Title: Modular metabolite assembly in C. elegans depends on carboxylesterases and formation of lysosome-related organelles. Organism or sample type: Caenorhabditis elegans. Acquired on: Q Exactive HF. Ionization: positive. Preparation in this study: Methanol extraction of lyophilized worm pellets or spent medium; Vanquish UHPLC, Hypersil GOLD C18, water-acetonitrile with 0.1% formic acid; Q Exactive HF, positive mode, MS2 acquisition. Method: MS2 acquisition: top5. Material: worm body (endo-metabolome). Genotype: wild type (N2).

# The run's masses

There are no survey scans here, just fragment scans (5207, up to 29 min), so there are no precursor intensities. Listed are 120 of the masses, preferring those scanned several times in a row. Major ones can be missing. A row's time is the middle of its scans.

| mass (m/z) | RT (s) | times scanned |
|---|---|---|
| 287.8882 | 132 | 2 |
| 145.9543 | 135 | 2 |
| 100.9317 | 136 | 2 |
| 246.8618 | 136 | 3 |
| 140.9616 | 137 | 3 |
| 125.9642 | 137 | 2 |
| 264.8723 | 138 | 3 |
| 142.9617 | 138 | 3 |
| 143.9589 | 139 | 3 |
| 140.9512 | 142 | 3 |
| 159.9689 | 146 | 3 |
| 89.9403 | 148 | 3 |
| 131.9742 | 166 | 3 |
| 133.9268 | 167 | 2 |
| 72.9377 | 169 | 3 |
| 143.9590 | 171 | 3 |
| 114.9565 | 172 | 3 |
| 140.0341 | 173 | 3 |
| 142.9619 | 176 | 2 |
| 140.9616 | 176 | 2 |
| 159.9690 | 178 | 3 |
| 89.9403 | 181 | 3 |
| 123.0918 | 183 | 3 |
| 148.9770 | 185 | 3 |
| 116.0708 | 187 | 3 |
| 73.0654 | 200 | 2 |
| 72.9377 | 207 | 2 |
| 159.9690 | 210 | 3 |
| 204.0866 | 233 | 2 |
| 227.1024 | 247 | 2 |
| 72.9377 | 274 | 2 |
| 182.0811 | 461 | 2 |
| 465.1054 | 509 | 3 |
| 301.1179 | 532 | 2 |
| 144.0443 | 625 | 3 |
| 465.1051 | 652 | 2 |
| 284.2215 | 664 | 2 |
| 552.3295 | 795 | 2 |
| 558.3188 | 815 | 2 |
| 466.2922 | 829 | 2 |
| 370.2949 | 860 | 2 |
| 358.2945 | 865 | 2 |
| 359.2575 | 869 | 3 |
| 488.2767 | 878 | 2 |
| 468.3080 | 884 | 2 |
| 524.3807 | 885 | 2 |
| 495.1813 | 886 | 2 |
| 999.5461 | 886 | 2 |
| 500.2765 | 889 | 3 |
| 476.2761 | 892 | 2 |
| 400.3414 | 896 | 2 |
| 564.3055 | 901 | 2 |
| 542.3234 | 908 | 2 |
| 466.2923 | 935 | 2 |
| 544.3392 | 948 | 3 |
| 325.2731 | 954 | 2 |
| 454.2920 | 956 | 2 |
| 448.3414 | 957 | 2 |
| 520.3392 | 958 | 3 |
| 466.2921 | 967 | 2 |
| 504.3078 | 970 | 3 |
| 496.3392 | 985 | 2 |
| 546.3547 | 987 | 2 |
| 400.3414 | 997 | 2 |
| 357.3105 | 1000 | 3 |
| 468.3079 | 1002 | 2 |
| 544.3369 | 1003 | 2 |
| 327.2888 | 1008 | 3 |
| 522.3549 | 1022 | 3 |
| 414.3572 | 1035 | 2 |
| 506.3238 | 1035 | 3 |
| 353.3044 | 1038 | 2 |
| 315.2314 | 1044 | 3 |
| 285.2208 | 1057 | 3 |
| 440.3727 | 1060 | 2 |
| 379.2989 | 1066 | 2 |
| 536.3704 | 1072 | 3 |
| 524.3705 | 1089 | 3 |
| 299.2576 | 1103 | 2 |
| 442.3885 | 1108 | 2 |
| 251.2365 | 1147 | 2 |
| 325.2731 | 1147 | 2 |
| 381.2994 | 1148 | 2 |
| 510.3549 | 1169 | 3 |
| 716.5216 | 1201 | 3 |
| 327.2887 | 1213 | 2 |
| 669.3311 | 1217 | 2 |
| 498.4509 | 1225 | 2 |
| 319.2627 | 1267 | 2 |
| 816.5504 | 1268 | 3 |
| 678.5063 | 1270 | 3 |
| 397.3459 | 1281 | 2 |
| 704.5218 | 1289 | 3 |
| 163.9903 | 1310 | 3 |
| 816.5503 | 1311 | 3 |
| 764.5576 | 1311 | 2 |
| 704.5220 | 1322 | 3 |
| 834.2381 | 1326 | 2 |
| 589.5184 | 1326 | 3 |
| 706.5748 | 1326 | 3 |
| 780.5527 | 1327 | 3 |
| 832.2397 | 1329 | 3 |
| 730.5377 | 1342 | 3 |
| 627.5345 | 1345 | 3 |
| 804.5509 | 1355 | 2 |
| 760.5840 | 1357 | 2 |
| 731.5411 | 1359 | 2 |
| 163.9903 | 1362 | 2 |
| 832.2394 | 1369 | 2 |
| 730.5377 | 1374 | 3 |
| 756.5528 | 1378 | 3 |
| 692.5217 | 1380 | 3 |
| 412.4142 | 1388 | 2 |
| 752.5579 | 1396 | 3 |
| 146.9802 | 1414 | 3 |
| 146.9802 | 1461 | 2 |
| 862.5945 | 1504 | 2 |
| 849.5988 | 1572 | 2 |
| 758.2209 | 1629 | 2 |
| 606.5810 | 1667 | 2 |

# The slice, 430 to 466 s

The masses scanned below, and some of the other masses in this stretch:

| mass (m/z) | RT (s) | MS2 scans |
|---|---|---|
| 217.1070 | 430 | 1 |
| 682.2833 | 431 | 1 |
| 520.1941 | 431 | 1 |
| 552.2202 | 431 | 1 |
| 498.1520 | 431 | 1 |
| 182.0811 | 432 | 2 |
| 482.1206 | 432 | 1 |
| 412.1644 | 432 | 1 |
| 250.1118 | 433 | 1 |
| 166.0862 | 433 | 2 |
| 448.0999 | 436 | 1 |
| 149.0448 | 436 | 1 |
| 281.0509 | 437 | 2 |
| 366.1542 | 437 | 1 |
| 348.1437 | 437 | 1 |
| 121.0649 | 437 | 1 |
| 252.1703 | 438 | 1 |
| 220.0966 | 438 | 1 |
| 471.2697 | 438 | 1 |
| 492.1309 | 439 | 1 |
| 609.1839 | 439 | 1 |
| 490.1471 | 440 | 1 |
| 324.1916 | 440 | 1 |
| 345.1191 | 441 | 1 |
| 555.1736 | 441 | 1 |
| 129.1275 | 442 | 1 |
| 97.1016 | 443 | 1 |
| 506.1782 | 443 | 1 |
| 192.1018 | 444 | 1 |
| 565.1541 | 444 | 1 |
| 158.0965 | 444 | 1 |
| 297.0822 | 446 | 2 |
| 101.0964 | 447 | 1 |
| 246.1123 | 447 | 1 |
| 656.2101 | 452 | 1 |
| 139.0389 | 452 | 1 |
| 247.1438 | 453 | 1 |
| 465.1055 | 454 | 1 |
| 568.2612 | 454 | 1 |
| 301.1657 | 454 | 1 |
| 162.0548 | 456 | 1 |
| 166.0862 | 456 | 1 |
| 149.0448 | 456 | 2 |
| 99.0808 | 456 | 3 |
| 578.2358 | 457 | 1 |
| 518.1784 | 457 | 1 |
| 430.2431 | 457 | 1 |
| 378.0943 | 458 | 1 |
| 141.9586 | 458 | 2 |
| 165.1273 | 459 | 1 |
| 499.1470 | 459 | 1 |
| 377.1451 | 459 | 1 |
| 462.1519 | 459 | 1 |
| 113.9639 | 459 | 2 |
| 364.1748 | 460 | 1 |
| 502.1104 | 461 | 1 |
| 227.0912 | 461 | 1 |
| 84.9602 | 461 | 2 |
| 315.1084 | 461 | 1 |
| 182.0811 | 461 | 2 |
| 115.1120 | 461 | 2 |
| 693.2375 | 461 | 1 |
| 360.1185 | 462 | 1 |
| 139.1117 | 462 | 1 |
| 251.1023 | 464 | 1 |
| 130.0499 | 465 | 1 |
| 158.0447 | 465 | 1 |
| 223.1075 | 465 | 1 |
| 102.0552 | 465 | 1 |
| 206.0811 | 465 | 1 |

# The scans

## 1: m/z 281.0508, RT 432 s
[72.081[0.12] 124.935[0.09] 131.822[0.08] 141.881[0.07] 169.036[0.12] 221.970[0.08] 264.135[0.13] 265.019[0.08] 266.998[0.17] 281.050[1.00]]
Reads as siloxane background ion. This scan alone may not settle the call.

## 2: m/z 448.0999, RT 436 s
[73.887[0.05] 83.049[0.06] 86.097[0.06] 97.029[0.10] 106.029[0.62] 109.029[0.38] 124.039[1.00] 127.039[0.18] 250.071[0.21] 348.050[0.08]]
Small ions: 127.039 C6H7O3+, 124.039 C6H6NO2+, 109.029 C6H5O2+, 97.029 C5H5O2+, 86.097 C5H12N+, 83.049 C5H7O+. No formula scored well. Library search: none.

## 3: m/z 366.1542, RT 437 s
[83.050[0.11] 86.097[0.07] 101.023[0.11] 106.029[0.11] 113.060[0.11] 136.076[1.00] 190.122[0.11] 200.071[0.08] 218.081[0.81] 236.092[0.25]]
Composition C18H24NO7+; not identified further.
Peak assignments:
  m/z 83.050 C5H7O+
  m/z 86.097 C5H12N+
  m/z 101.023 C4H5O3+
  m/z 106.029 C6H4NO+
  m/z 113.060 C6H9O2+
  m/z 136.076 C8H10NO+
  m/z 190.122 C12H16NO+ (loss of C6H8O6)
  m/z 200.071 C12H10NO2+ (loss of C6H14O5)
  m/z 236.092 C12H14NO4+ (loss of C6H10O3)

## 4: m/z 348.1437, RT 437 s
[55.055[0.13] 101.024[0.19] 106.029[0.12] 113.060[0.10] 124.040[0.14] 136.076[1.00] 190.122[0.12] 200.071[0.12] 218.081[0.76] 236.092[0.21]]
Ion formula probably C18H22NO6+.
Peak assignments:
  m/z 55.055 C4H7+
  m/z 101.024 C4H5O3+
  m/z 106.029 C6H4NO+
  m/z 113.060 C6H9O2+
  m/z 124.040 C6H6NO2+
  m/z 136.076 C8H10NO+
  m/z 190.122 C12H16NO+ (loss of C6H6O5)
  m/z 200.071 C12H10NO2+ (loss of C6H12O4)
  m/z 218.081 C12H12NO3+ (loss of C6H10O3)
  m/z 236.092 C12H14NO4+ (loss of C6H8O2)

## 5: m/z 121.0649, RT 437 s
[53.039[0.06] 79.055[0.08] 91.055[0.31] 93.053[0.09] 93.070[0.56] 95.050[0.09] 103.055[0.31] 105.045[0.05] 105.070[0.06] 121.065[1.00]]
Composition C8H9O+; not identified further. Likely class: Benzene and substituted derivatives.
Peak assignments:
  m/z 53.039 C4H5+ (loss of C4H4O)
  m/z 79.055 C6H7+ (loss of C2H2O)
  m/z 91.055 C7H7+ (loss of CH2O)
  m/z 93.070 C7H9+ (loss of CO)
  m/z 95.050 C6H7O+ (loss of C2H2)
  m/z 103.055 C8H7+ (loss of H2O)
  m/z 121.065 precursor

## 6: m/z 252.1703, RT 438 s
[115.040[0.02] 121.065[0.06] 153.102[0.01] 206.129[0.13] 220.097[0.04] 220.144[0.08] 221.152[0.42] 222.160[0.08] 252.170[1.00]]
Ion formula probably C13H22N3O2+. This ion alone may not settle the call.
Peak assignments:
  m/z 121.065 C8H9O+ (loss of C5H13N3O)
  m/z 206.129 C11H16N3O+ (loss of C2H6O)
  m/z 220.144 C12H18N3O+ (loss of CH4O)
  m/z 221.152 C12H19N3O+•
  m/z 222.160 C12H20N3O+ (loss of CH2O)
  m/z 252.170 precursor

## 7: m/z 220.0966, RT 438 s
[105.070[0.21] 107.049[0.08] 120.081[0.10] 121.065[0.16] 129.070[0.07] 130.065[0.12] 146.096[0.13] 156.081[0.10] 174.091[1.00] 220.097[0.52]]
Composition C12H14NO3+; not identified further. Likely class: Carboxylic acids and derivatives.
Peak assignments:
  m/z 105.070 C8H9+ (loss of C4H5NO3)
  m/z 107.049 C7H7O+ (loss of C5H7NO2)
  m/z 120.081 C8H10N+ (loss of C4H4O3)
  m/z 121.065 C8H9O+ (loss of C4H5NO2)
  m/z 129.070 C10H9+ (loss of C2H5NO3)
  m/z 130.065 C9H8N+ (loss of C3H6O3)
  m/z 146.096 C10H12N+ (loss of C2H2O3)
  m/z 156.081 C11H10N+ (loss of CH2O2 + H2O)
  m/z 174.091 C11H12NO+ (loss of CH2O2)
  m/z 220.097 precursor

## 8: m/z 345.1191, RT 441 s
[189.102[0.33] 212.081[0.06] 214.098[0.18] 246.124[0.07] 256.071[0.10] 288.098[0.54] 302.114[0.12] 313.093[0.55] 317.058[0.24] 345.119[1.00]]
C16H17N4O5+; most likely C16H16N4O5 as [M+H]+. No structure assigned.

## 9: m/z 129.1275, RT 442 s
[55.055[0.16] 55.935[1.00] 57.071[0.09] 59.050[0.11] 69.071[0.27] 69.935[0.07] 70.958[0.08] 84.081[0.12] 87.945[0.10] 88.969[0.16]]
Small ions: 84.081 C5H10N+, 69.071 C5H9+, 59.050 C3H7O+, 57.071 C4H9+. No formula scored well. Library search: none.

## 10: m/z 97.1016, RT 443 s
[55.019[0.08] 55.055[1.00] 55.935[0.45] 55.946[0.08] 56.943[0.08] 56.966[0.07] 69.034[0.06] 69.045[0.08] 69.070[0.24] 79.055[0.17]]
Precursor loses C2H4 to 69.070, C3H6 to 55.055. Small ions: 69.070 C5H9+. No formula scored well. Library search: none.

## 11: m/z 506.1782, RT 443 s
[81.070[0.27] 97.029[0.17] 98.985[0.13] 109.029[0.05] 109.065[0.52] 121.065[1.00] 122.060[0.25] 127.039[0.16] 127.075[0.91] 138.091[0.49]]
Small ions: 138.091 C8H12NO+, 127.075 C7H11O2+, 127.039 C6H7O3+, 122.060 C7H8NO+, 121.065 C8H9O+, 109.065 C7H9O+, 109.029 C6H5O2+, 97.029 C5H5O2+, 81.070 C6H9+. Ranked ion formulas (unconfirmed): C26H29NNaO8+ 0.37. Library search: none.

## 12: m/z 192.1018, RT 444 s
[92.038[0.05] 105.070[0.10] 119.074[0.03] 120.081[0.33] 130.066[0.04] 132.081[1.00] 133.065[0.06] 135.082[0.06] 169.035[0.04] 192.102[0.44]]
Composition C11H14NO2+; not identified further.
Peak assignments:
  m/z 105.070 C8H9+ (loss of C3H5NO2)
  m/z 120.081 C8H10N+ (loss of C3H4O2)
  m/z 130.066 C9H8N+ (loss of C2H6O2)
  m/z 132.081 C9H10N+ (loss of C2H4O2)
  m/z 133.065 C9H9O+ (loss of C2H5NO)
  m/z 135.082 C9H11O+ (loss of C2H3NO)
  m/z 192.102 precursor

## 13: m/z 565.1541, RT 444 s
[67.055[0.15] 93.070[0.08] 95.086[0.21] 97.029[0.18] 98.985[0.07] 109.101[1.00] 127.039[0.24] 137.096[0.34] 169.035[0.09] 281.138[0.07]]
Small ions: 137.096 C9H13O+, 127.039 C6H7O3+, 109.101 C8H13+, 97.029 C5H5O2+, 95.086 C7H11+, 93.070 C7H9+, 67.055 C5H7+. No formula scored well. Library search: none.

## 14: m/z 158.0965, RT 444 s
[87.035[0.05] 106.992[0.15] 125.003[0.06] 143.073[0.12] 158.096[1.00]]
Ion formula probably C11H12N+.

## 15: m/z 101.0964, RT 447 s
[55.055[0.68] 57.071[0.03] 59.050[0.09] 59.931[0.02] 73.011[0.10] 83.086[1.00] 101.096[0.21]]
C6H13O+; most likely C6H12O as [M+H]+. No structure assigned.
Peak assignments:
  m/z 55.055 C4H7+ (loss of C2H6O)
  m/z 59.050 C3H7O+ (loss of C3H6)
  m/z 83.086 C6H11+ (loss of H2O)
  m/z 101.096 precursor

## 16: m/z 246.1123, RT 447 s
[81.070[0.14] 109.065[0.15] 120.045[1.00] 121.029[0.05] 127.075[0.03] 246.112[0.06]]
Composition C14H16NO3+; not identified further.
Peak assignments:
  m/z 81.070 C6H9+ (loss of C8H7NO3)
  m/z 109.065 C7H9O+ (loss of C7H7NO2)
  m/z 120.045 C7H6NO+ (loss of C7H10O2)
  m/z 121.029 C7H5O2+ (loss of C7H11NO)
  m/z 246.112 precursor

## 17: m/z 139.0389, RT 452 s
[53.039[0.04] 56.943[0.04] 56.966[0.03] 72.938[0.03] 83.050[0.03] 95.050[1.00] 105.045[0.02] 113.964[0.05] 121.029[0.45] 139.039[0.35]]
C7H7O3+; most likely C7H6O3 as [M+H]+. No structure assigned. Likely class: Benzene and substituted derivatives.
Candidates for C7H6O3 [M+H]+, with the chance of each:
  4-Hydroxybenzoic acid, O=C(O)c1ccc(O)cc1 (12%)
  3-hydroxybenzoic acid, O=C(O)c1cccc(O)c1 (5%)
  not listed (83%)
Peak assignments:
  m/z 53.039 C4H5+ (loss of C3H2O3)
  m/z 95.050 C6H7O+ (loss of CO2)
  m/z 121.029 C7H5O2+ (loss of H2O)
  m/z 139.039 precursor

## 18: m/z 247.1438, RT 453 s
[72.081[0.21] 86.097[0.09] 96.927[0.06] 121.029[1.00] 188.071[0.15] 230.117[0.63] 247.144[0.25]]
Composition C14H19N2O2+; not identified further.
Peak assignments:
  m/z 72.081 C4H10N+ (loss of C10H9NO2)
  m/z 86.097 C5H12N+ (loss of C9H7NO2)
  m/z 121.029 C7H5O2+ (loss of C7H14N2)
  m/z 188.071 C11H10NO2+ (loss of C3H9N)
  m/z 230.117 C14H16NO2+ (loss of NH3)
  m/z 247.144 precursor

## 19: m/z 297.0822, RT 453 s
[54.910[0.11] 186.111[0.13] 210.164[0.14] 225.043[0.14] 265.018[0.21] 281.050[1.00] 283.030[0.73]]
Reads as siloxane background ion.

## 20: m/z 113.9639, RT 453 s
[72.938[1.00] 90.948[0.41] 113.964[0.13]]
Reads as iron adduct ion (FeC2H4NO+).

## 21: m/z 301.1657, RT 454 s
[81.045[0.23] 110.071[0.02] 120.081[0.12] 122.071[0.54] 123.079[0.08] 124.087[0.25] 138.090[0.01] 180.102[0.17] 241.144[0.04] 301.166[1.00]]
C16H21N4O2+; most likely C16H21N4O2 as [M]+. No structure assigned.
Candidates for C16H21N4O2 [M]+, with the chance of each:
  CC(=O)OCCc1ccc[n+](Cc2cnc(C)nc2N)c1C (in silico) (16%)
  not listed (84%)
Peak assignments:
  m/z 81.045 C4H5N2+
  m/z 120.081 C8H10N+ (loss of C8H11N3O2)
  m/z 122.071 C6H8N3+ (loss of C10H13NO2)
  m/z 123.079 C6H9N3+•
  m/z 124.087 C6H10N3+ (loss of C10H11NO2)
  m/z 180.102 C10H14NO2+ (loss of C6H7N3)
  m/z 301.166 precursor

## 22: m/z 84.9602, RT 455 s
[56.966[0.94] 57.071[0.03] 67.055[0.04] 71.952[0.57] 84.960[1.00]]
Reads as inorganic or metal-containing ion.

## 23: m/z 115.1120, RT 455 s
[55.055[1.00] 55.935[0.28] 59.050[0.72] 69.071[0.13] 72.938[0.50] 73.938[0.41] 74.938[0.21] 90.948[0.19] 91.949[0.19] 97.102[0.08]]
C7H15O+; most likely C7H14O as [M+H]+. No structure assigned.
Candidates for C7H14O [M+H]+, with the chance of each:
  5-Methyl-2-hexanone, CC(=O)CCC(C)C (20%)
  Heptanal, CCCCCCC=O (9%)
  4-methyl-2-hexanone, CCC(C)CC(C)=O (6%)
  3-Heptanone, CCCCC(=O)CC (5%)
  5-Methylhexan-3-one, CCC(=O)CC(C)C (3%)
  not listed (57%)
Peak assignments:
  m/z 55.055 C4H7+ (loss of C3H8O)
  m/z 59.050 C3H7O+ (loss of C4H8)
  m/z 69.071 C5H9+ (loss of C2H6O)
  m/z 97.102 C7H13+ (loss of H2O)

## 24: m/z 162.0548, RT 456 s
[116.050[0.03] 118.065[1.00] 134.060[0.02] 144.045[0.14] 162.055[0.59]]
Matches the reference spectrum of Indole-3-carboxylic acid. Formula C9H7NO2, ion [M+H]+, structure C(=O)(O)c1c[nH]c2ccccc12. Class: Indoles and derivatives.
Peak assignments:
  m/z 116.050 C8H6N+ (loss of CH2O2)
  m/z 118.065 C8H8N+ (loss of CO2)
  m/z 134.060 C8H8NO+ (loss of CO)
  m/z 144.045 C9H6NO+ (loss of H2O)
  m/z 162.055 precursor

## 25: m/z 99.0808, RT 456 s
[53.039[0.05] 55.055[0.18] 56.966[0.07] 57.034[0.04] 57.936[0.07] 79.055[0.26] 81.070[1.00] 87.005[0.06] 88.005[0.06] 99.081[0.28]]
C6H11O+; most likely C6H10O as [M+H]+. No structure assigned.
Candidates for C6H10O [M+H]+, with the chance of each:
  Cyclohexanone, O=C1CCCCC1 (10%)
  not listed (90%)
Peak assignments:
  m/z 53.039 C4H5+ (loss of C2H6O)
  m/z 55.055 C4H7+ (loss of C2H4O)
  m/z 81.070 C6H9+ (loss of H2O)
  m/z 99.081 precursor

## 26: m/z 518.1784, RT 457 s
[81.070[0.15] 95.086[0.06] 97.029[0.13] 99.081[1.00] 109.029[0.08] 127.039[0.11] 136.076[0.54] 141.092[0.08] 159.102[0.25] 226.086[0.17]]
Small ions: 141.092 C8H13O2+, 136.076 C8H10NO+, 127.039 C6H7O3+, 109.029 C6H5O2+, 99.081 C6H11O+, 97.029 C5H5O2+, 95.086 C7H11+, 81.070 C6H9+. No formula scored well. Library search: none.

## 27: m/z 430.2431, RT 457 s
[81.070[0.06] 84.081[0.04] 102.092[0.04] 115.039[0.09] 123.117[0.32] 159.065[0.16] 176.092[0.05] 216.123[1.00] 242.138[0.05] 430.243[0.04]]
[M+H]+ of C21H35NO8; a weak lead is COC(=O)CCC(=O)OCCN1C(C)(C)CC(OC(=O)CCC(=O)OC)CC1(C)C or something close to it. Likely class: Carboxylic acids and derivatives.
Candidates for C21H35NO8 [M+H]+, with the chance of each:
  COC(=O)CCC(=O)OCCN1C(C)(C)CC(OC(=O)CCC(=O)OC)CC1(C)C (46%)
  not listed (54%)
Peak assignments:
  m/z 81.070 C6H9+
  m/z 102.092 C5H12NO+
  m/z 115.039 C5H7O3+
  m/z 123.117 C9H15+
  m/z 159.065 C7H11O4+
  m/z 176.092 C7H14NO4+
  m/z 216.123 C10H18NO4+
  m/z 430.243 precursor

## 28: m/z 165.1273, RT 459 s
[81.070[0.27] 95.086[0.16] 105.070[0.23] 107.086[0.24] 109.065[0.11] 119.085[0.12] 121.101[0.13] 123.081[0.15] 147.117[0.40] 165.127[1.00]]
Composition C11H17O+; not identified further. Likely class: Organooxygen compounds.
Peak assignments:
  m/z 81.070 C6H9+ (loss of C5H8O)
  m/z 95.086 C7H11+ (loss of C4H6O)
  m/z 105.070 C8H9+ (loss of C3H8O)
  m/z 107.086 C8H11+ (loss of C3H6O)
  m/z 109.065 C7H9O+ (loss of C4H8)
  m/z 119.085 C9H11+ (loss of C2H6O)
  m/z 121.101 C9H13+ (loss of C2H4O)
  m/z 123.081 C8H11O+ (loss of C3H6)
  m/z 147.117 C11H15+ (loss of H2O)
  m/z 165.127 precursor

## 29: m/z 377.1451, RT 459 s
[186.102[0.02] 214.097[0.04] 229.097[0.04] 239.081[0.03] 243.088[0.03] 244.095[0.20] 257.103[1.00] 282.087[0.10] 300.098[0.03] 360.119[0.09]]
Riboflavin, Cc1cc2nc3c(=O)[nH]c(=O)nc-3n(CC(O)C(O)C(O)CO)c2cc1C or a close isomer (C17H20N4O6, [M+H]+). Likely class: Pteridines and derivatives.
Candidates for C17H20N4O6 [M+H]+, with the chance of each:
  Riboflavin, Cc1cc2nc3c(=O)[nH]c(=O)nc-3n(CC(O)C(O)C(O)CO)c2cc1C (49%)
  not listed (51%)
Peak assignments:
  m/z 214.097 C12H12N3O+ (loss of C5H9NO5)
  m/z 244.095 C11H16O6+•
  m/z 257.103 C12H17O6+ (loss of C5H4N4)

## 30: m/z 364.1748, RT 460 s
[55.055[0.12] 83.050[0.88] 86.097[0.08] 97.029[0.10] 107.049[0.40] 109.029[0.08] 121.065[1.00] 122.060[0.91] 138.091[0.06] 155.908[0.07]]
Ion formula probably C19H26NO6+.
Peak assignments:
  m/z 55.055 C4H7+
  m/z 83.050 C5H7O+
  m/z 86.097 C5H12N+
  m/z 97.029 C5H5O2+
  m/z 107.049 C7H7O+
  m/z 109.029 C6H5O2+
  m/z 121.065 C8H9O+
  m/z 122.060 C7H8NO+
  m/z 138.091 C8H12NO+

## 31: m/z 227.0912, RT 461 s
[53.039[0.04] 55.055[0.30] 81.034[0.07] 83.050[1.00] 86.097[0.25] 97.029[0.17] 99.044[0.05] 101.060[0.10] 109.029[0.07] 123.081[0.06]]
Small ions: 123.081 C8H11O+, 109.029 C6H5O2+, 101.060 C5H9O2+, 99.044 C5H7O2+, 97.029 C5H5O2+, 83.050 C5H7O+, 81.034 C5H5O+. No formula scored well. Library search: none.

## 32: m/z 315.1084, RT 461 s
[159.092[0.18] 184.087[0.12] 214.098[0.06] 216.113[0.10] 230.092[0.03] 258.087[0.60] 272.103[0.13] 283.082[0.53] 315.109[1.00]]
C15H15N4O4+; most likely C15H14N4O4 as [M+H]+. No structure assigned.

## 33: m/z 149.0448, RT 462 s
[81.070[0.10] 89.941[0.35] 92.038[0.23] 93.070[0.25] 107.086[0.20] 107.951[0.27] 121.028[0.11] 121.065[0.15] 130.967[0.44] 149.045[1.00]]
No formula scored well. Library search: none.

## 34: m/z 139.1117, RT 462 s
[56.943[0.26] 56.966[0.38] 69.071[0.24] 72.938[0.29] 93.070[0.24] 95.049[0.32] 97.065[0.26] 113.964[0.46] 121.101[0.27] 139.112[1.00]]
Composition C9H15O+; not identified further.

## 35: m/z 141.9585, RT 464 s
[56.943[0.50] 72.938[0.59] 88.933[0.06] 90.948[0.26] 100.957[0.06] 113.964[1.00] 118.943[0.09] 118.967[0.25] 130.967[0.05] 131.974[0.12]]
Reads as inorganic or metal-containing ion.

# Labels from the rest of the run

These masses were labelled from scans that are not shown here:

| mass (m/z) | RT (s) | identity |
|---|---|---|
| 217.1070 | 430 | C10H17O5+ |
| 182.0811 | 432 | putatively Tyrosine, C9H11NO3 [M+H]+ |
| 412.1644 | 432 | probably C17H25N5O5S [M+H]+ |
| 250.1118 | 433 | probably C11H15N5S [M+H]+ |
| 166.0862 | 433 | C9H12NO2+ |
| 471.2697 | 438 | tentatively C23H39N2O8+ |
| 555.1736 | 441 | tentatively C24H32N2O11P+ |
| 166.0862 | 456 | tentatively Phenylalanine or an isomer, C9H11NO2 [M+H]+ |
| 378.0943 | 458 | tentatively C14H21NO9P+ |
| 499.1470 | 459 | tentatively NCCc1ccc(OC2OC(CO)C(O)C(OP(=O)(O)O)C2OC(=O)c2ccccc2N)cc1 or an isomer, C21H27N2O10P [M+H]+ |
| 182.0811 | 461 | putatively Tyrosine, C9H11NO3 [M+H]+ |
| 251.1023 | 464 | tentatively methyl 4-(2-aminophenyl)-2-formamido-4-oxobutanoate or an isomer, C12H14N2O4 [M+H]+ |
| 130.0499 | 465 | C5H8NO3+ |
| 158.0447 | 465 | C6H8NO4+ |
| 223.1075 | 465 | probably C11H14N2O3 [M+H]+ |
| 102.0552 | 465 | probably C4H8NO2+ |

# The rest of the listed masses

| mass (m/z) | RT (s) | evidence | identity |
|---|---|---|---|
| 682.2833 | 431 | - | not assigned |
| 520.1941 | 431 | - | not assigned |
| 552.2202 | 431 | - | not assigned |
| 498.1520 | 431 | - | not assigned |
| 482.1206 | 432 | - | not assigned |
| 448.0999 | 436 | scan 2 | not assigned |
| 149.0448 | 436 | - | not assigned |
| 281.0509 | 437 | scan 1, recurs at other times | probably a siloxane background ion (perhaps background, or a peak's tail) |
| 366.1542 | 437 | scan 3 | C18H24NO7+ |
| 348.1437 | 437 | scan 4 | tentatively C18H22NO6+ |
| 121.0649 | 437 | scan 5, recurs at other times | C8H9O+ (perhaps background, or a peak's tail) |
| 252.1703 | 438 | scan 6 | tentatively C13H22N3O2+ |
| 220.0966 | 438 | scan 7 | C12H14NO3+ |
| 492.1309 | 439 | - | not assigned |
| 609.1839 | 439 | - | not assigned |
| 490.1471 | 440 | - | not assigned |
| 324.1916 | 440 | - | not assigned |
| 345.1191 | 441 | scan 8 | probably C16H16N4O5 [M+H]+ |
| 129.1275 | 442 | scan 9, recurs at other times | not assigned (perhaps background, or a peak's tail) |
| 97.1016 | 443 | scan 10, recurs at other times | not assigned (perhaps background, or a peak's tail) |
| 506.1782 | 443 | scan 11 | not assigned |
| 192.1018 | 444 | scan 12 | C11H14NO2+ |
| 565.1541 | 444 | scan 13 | not assigned |
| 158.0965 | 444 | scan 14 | tentatively C11H12N+ |
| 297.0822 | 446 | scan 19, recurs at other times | probably a siloxane background ion (perhaps background, or a peak's tail) |
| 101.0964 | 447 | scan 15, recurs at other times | probably C6H12O [M+H]+ (perhaps background, or a peak's tail) |
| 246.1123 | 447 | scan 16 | C14H16NO3+ |
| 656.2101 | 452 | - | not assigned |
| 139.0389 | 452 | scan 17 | probably C7H6O3 [M+H]+ |
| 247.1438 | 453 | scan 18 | C14H19N2O2+ |
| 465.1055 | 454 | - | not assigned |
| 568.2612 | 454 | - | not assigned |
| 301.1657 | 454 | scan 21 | probably C16H21N4O2 [M]+ |
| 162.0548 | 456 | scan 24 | putatively Indole-3-carboxylic acid, C9H7NO2 [M+H]+ |
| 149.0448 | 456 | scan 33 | not assigned |
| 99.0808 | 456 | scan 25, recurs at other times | probably C6H10O [M+H]+ (perhaps background, or a peak's tail) |
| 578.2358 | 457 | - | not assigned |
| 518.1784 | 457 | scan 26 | not assigned |
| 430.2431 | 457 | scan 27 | tentatively COC(=O)CCC(=O)OCCN1C(C)(C)CC(OC(=O)CCC(=O)OC)CC1(C)C or an isomer, C21H35NO8 [M+H]+, usually a lab contaminant |
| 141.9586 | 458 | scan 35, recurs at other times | probably an inorganic or metal-containing ion (perhaps background, or a peak's tail) |
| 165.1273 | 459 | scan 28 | C11H17O+ |
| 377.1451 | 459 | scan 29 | Riboflavin or an isomer, C17H20N4O6 [M+H]+ |
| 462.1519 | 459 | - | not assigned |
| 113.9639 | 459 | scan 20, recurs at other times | probably an iron adduct ion (perhaps background, or a peak's tail) |
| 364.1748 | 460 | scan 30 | tentatively C19H26NO6+ |
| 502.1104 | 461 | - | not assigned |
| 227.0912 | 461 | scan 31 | not assigned |
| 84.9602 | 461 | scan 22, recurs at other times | probably an inorganic or metal-containing ion (perhaps background, or a peak's tail) |
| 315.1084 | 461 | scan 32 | probably C15H14N4O4 [M+H]+ |
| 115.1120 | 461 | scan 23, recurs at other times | probably C7H14O [M+H]+ (perhaps background, or a peak's tail) |
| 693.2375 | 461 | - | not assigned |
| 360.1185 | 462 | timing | probably [M+H-NH3]+ of the molecule that gives 377.1451 (Riboflavin or an isomer) |
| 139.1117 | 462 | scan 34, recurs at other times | probably C9H15O+ (perhaps background, or a peak's tail) |
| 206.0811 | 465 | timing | probably [M+H-NH3]+ of the molecule that gives 223.1075 (C11H14N2O3) |

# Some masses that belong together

- At 459 s, 2 masses probably come from one molecule, Riboflavin or an isomer (C17H20N4O6): 377.1451 [M+H]+ and 360.1185 [M+H-NH3]+.
- At 465 s, 2 masses probably come from one molecule, C11H14N2O3: 223.1075 [M+H]+ and 206.0811 [M+H-NH3]+.